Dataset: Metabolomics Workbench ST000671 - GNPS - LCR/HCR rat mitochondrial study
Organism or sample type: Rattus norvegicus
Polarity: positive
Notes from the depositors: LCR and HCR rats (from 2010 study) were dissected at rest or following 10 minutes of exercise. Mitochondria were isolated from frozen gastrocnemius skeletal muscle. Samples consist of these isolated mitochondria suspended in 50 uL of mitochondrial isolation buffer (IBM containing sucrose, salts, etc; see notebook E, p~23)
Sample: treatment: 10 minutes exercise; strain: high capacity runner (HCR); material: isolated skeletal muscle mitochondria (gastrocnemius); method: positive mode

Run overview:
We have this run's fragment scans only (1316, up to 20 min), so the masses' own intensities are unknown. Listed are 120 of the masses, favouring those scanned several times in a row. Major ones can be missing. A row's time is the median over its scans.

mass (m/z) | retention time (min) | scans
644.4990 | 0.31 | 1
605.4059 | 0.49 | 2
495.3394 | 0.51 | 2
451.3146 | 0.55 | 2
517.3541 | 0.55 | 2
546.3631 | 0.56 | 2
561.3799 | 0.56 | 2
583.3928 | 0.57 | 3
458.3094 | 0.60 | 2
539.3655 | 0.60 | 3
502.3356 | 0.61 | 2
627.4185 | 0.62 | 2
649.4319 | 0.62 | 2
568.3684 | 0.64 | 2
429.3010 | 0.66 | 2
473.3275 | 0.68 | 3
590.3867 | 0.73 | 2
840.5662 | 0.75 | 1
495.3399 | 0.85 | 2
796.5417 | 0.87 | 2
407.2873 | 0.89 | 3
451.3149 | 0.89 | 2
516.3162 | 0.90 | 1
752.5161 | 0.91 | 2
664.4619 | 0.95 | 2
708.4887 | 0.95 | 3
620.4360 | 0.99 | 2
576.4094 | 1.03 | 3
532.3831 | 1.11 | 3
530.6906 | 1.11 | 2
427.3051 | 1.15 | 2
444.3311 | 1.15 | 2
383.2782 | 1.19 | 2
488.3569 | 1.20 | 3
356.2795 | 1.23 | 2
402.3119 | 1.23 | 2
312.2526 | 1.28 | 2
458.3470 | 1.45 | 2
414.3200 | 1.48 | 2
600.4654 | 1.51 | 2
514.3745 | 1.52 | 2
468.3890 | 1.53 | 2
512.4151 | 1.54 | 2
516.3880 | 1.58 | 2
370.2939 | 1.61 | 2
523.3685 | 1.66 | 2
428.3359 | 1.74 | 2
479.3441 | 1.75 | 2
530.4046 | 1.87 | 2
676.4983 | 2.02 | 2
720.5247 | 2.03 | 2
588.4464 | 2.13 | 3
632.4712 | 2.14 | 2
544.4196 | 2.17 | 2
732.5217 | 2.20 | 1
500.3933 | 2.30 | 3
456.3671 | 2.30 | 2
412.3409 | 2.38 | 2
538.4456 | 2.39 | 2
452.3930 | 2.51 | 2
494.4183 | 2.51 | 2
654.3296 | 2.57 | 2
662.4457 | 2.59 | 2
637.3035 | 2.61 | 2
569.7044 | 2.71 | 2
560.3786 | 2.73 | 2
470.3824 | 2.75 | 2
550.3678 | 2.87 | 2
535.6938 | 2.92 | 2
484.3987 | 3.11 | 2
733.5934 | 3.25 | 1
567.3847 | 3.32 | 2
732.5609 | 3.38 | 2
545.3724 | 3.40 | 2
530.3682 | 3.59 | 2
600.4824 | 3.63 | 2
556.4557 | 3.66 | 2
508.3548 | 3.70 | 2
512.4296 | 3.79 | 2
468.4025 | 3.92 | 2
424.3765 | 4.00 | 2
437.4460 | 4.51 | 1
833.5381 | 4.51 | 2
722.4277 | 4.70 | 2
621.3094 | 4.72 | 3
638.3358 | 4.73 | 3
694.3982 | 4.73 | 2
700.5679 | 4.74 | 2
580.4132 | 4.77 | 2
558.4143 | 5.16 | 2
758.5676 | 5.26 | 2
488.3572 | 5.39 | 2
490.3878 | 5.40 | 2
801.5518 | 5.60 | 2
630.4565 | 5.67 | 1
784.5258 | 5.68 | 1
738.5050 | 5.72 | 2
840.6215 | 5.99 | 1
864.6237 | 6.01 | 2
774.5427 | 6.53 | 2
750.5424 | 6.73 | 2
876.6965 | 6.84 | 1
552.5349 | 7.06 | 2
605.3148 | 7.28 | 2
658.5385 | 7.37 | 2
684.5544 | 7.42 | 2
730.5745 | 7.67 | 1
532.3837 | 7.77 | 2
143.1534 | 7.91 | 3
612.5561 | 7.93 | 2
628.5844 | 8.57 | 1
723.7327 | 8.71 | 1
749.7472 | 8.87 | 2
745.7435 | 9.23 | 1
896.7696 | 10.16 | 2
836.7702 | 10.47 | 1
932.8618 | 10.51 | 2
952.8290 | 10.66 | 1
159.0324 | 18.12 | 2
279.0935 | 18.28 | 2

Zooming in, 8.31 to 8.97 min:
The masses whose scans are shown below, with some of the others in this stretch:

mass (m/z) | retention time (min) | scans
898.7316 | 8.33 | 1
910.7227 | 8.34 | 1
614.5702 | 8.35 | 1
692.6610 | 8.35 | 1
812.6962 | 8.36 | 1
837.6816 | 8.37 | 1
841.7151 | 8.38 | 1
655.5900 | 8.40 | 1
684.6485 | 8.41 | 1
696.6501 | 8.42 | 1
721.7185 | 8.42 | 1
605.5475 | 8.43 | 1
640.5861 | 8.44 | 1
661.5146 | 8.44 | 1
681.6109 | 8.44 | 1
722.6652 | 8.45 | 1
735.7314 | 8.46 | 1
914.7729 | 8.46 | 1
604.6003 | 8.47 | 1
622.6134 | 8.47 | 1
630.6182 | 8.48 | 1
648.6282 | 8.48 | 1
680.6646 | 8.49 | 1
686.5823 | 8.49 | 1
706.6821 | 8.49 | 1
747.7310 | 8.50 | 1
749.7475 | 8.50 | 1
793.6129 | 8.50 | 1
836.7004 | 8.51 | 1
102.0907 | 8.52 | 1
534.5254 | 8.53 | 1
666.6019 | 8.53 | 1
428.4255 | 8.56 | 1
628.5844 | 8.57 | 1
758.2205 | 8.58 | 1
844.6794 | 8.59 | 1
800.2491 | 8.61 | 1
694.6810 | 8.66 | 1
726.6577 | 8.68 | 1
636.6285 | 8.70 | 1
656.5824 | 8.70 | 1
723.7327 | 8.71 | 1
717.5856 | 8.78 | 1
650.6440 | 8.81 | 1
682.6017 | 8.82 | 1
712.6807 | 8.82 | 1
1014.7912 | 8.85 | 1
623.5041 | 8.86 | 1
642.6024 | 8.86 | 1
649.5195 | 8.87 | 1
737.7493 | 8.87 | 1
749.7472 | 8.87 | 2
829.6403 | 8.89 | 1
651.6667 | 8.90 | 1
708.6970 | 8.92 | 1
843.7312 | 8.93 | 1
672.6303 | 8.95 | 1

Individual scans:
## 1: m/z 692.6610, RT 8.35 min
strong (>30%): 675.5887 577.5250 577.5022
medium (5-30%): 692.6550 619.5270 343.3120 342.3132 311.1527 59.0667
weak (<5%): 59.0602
Likely inorganic or metal-containing ion. Confidence 0.65.

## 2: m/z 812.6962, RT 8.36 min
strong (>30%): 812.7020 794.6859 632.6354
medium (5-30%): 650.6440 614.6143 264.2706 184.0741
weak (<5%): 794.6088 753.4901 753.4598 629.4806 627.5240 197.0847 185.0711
Tentative composition C48H94NO8+. This ion alone may not settle the call. Confidence 0.51.
Fragment ions: 812.7020 C48H94NO8+ (precursor) | 794.6859 C48H92NO7+ (loss of H2O) | 650.6440 C42H84NO3+ | 632.6354 C42H82NO2+

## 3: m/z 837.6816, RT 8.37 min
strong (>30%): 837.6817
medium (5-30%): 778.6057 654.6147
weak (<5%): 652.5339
Likely formula C47H95N2O6P ([M+Na]+, ion C47H95N2NaO6P+). Confidence 0.91.
Fragment ions: 837.6817 C47H95N2NaO6P+ (precursor) | 778.6057 C44H86NNaO6P+ (loss of C3H9N)

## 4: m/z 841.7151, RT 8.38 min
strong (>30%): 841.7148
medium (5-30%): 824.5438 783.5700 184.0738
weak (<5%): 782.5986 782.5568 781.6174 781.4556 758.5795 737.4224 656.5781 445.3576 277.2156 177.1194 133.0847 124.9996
Fragments are those of a sphingomyelin. Mass fits SM 44:2;O2, C49H97N2O6P, as [M+H]+. Sum composition; the individual chains are not resolved.
Fragment ions: 841.7148 C49H98N2O6P+ (precursor) | 277.2156 C18H29O2+ | 184.0738 C5H15NO4P+ | 124.9996 C2H6O4P+

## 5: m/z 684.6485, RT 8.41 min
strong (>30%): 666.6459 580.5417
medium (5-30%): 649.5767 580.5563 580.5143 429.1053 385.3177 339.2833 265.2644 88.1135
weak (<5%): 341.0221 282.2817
Tentative composition C42H86NO5+.

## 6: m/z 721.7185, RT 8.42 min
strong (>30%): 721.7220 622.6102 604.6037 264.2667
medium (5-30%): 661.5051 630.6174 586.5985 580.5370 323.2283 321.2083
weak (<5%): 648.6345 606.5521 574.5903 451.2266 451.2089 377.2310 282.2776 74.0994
Candidate ion formulas, none certain: C46H93N2O3+ 0.28.

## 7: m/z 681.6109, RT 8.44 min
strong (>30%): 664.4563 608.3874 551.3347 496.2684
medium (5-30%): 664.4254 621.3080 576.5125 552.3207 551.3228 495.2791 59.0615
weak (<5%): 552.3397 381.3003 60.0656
Tentative composition C41H81N2O5+. This ion alone may not settle the call.

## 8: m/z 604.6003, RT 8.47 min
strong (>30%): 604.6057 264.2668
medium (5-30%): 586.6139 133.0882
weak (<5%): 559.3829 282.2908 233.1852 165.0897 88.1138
Tentative composition C40H78NO2+. Confidence 0.61.
Fragment ions: 604.6057 C40H78NO2+ (precursor) | 264.2668 C18H34N+

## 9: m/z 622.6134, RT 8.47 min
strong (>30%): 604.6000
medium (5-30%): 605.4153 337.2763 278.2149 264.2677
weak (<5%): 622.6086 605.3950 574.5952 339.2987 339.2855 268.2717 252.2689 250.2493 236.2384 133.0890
Lipid Cer 40:1;O2 (C40H79NO3, [M+H]+); chains and positions are not fixed. Confidence 0.93.
Fragment ions: 622.6086 C40H80NO3+ (precursor) | 604.6000 C40H78NO2+ (loss of H2O) | 264.2677 C18H34N+

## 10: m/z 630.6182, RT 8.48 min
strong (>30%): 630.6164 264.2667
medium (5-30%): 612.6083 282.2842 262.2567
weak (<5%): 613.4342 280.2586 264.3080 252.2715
Ion formula C42H80NO2+; adduct and structure open. Confidence 0.96. Class: Sphingolipids. A better scan would help confirm this.
Fragment ions: 630.6164 C42H80NO2+ (precursor) | 612.6083 C42H78NO+ (loss of H2O) | 264.2667 C18H34N+

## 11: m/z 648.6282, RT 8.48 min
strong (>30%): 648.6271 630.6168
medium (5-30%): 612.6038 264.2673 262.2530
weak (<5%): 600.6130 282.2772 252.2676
Ion formula C42H82NO3+; adduct and structure open. Confidence 1.00. Class: Sphingolipids.
Fragment ions: 648.6271 C42H82NO3+ (precursor) | 630.6168 C42H80NO2+ (loss of H2O) | 612.6038 C42H78NO+ (loss of 2 H2O) | 264.2673 C18H34N+ | 262.2530 C18H32N+ | 252.2676 C17H34N+

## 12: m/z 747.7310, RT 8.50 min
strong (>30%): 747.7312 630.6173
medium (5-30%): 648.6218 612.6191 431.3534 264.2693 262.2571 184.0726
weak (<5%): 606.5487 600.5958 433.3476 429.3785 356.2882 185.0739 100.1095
Candidate ion formulas, none certain: C48H95N2O3+ 0.12.

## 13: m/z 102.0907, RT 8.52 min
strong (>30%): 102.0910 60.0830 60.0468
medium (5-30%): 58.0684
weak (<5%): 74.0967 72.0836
Tentative composition C5H12NO+.

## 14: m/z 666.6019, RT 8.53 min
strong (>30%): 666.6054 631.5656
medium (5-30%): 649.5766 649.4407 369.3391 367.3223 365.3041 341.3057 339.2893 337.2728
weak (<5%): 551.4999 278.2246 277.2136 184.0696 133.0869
Likely formula C41H76O5 ([M+NH4]+, ion C41H80NO5+). Confidence 0.97. Class: Glycerolipids.
Fragment ions: 666.6054 C41H80NO5+ (precursor) | 649.5766 C41H77O5+ (loss of NH3) | 631.5656 C41H75O4+ (loss of H2O + NH3) | 365.3041 C23H41O3+ | 341.3057 C21H41O3+ | 339.2893 C21H39O3+ | 337.2728 C21H37O3+

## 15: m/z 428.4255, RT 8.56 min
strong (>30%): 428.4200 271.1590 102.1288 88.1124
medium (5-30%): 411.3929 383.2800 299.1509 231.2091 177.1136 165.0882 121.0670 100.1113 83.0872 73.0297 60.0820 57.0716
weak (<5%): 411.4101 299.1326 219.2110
Small ions: 100.1113 C6H14N+, 88.1124 C5H14N+.

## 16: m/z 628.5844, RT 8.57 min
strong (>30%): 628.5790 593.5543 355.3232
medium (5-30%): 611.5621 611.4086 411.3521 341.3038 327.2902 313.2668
[M+NH4]+ of DG 35:0, C38H74O5 (rule-based lipid annotation). Only the total of carbons and double bonds is known.
Fragment ions: 628.5790 C38H78NO5+ (precursor) | 611.5621 C38H75O5+ (loss of NH3) | 341.3038 C21H41O3+ | 327.2902 C20H39O3+

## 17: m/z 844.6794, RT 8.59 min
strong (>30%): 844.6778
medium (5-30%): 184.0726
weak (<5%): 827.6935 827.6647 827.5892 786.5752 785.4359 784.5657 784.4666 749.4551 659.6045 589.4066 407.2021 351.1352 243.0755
Level 3: PC 40:1 | C48H94NO8P | [M+H]+.
Fragment ions: 844.6778 C48H95NO8P+ (precursor) | 351.1352 C18H24O5P+ | 184.0726 C5H15NO4P+

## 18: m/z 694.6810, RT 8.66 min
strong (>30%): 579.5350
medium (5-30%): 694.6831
Likely inorganic or metal-containing ion. Confidence 0.80.

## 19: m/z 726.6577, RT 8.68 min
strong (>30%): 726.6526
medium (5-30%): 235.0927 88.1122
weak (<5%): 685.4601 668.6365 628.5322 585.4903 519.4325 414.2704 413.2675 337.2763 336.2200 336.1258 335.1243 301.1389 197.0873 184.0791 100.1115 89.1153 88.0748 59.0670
Small ions: 100.1115 C6H14N+, 88.1122 C5H14N+, 88.0748 C4H10NO+.

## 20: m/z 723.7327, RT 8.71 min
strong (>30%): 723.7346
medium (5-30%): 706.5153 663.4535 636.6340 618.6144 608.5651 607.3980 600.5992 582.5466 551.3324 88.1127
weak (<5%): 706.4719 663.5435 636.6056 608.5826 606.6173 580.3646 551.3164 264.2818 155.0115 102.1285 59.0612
Small ions: 102.1285 C6H16N+, 88.1127 C5H14N+.

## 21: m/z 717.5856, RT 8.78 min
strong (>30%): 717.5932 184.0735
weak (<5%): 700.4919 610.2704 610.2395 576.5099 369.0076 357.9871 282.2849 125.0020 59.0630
[M+H]+ of SM 35:1;O2, C40H81N2O6P (rule-based lipid annotation). Only the total of carbons and double bonds is known.
Fragment ions: 717.5932 C40H82N2O6P+ (precursor) | 576.5099 C33H71NO4P+ | 184.0735 C5H15NO4P+

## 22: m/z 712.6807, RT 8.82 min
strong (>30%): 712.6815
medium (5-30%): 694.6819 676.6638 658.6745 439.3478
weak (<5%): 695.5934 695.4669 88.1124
Ion formula C44H90NO5+; adduct and structure open. A better scan would help confirm this.

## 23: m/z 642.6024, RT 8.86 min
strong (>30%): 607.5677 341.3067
Ion formula C39H80NO5+; adduct and structure open. Confidence 1.00. Class: Glycerolipids.
Fragment ions: 607.5677 C39H75O4+ (loss of H2O + NH3) | 341.3067 C24H39N+•

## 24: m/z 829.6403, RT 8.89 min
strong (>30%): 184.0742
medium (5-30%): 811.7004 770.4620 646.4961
Tentative composition C46H90N2O8P+.

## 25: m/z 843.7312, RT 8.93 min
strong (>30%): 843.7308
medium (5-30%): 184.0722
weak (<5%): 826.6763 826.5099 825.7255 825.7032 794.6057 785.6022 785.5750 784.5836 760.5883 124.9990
[M+H]+ of SM 44:1;O2, C49H99N2O6P (rule-based lipid annotation). Sum composition; the individual chains are not resolved.
Fragment ions: 843.7308 C49H100N2O6P+ (precursor) | 184.0722 C5H15NO4P+

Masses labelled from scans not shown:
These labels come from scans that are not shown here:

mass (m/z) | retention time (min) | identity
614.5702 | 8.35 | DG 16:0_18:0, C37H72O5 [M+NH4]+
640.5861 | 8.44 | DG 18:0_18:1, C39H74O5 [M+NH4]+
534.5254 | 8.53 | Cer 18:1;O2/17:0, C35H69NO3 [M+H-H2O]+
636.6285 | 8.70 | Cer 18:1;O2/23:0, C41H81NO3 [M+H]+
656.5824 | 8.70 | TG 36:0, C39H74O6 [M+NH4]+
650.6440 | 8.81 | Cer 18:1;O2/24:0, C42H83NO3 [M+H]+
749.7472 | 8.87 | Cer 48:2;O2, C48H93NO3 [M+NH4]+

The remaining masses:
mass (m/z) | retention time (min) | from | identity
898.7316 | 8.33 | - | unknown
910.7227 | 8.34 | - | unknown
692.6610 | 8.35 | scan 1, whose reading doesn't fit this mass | unknown
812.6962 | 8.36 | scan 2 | tentatively C48H94NO8+
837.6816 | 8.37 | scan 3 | probably C47H95N2O6P [M+Na]+
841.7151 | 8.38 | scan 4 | SM 44:2;O2, C49H97N2O6P [M+H]+
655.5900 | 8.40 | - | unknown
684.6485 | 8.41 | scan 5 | tentatively C42H86NO5+
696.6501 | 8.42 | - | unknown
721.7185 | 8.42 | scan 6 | unknown
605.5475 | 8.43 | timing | probably [M+H-H2O]+ of the molecule that gives 640.5861 (DG 18:0_18:1)
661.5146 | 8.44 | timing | probably [M+K]+ of the molecule that gives 640.5861 (DG 18:0_18:1)
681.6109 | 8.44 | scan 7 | tentatively C41H81N2O5+
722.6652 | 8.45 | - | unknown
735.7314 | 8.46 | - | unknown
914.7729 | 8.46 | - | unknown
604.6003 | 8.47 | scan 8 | tentatively C40H78NO2+
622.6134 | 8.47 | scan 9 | Cer 40:1;O2, C40H79NO3 [M+H]+
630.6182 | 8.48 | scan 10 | probably C42H80NO2+
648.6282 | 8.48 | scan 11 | C42H82NO3+
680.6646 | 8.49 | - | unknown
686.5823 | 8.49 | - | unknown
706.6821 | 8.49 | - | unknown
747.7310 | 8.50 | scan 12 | unknown
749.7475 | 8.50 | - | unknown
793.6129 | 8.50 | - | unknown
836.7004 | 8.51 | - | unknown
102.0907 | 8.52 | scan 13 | tentatively C5H12NO+
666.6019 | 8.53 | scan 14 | probably C41H76O5 [M+NH4]+
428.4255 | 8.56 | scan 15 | unknown
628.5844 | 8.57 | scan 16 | DG 35:0, C38H74O5 [M+NH4]+
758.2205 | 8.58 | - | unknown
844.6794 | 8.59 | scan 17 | PC 40:1, C48H94NO8P [M+H]+
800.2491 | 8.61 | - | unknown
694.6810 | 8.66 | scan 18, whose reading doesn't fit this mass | unknown
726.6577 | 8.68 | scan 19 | unknown
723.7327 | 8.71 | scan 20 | unknown
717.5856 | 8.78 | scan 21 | SM 35:1;O2, C40H81N2O6P [M+H]+
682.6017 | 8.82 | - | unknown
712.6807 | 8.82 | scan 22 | probably C44H90NO5+
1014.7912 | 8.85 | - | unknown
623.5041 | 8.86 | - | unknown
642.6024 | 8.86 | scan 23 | C39H80NO5+
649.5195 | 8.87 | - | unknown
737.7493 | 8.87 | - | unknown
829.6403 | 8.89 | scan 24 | tentatively C46H90N2O8P+
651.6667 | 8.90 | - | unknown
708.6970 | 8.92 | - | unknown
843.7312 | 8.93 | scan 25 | SM 44:1;O2, C49H99N2O6P [M+H]+
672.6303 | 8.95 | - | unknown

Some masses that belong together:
- At 8.44 min, 3 masses probably come from one molecule, DG 18:0_18:1 (C39H74O5): 640.5861 [M+NH4]+, 661.5146 [M+K]+ and 605.5475 [M+H-H2O]+.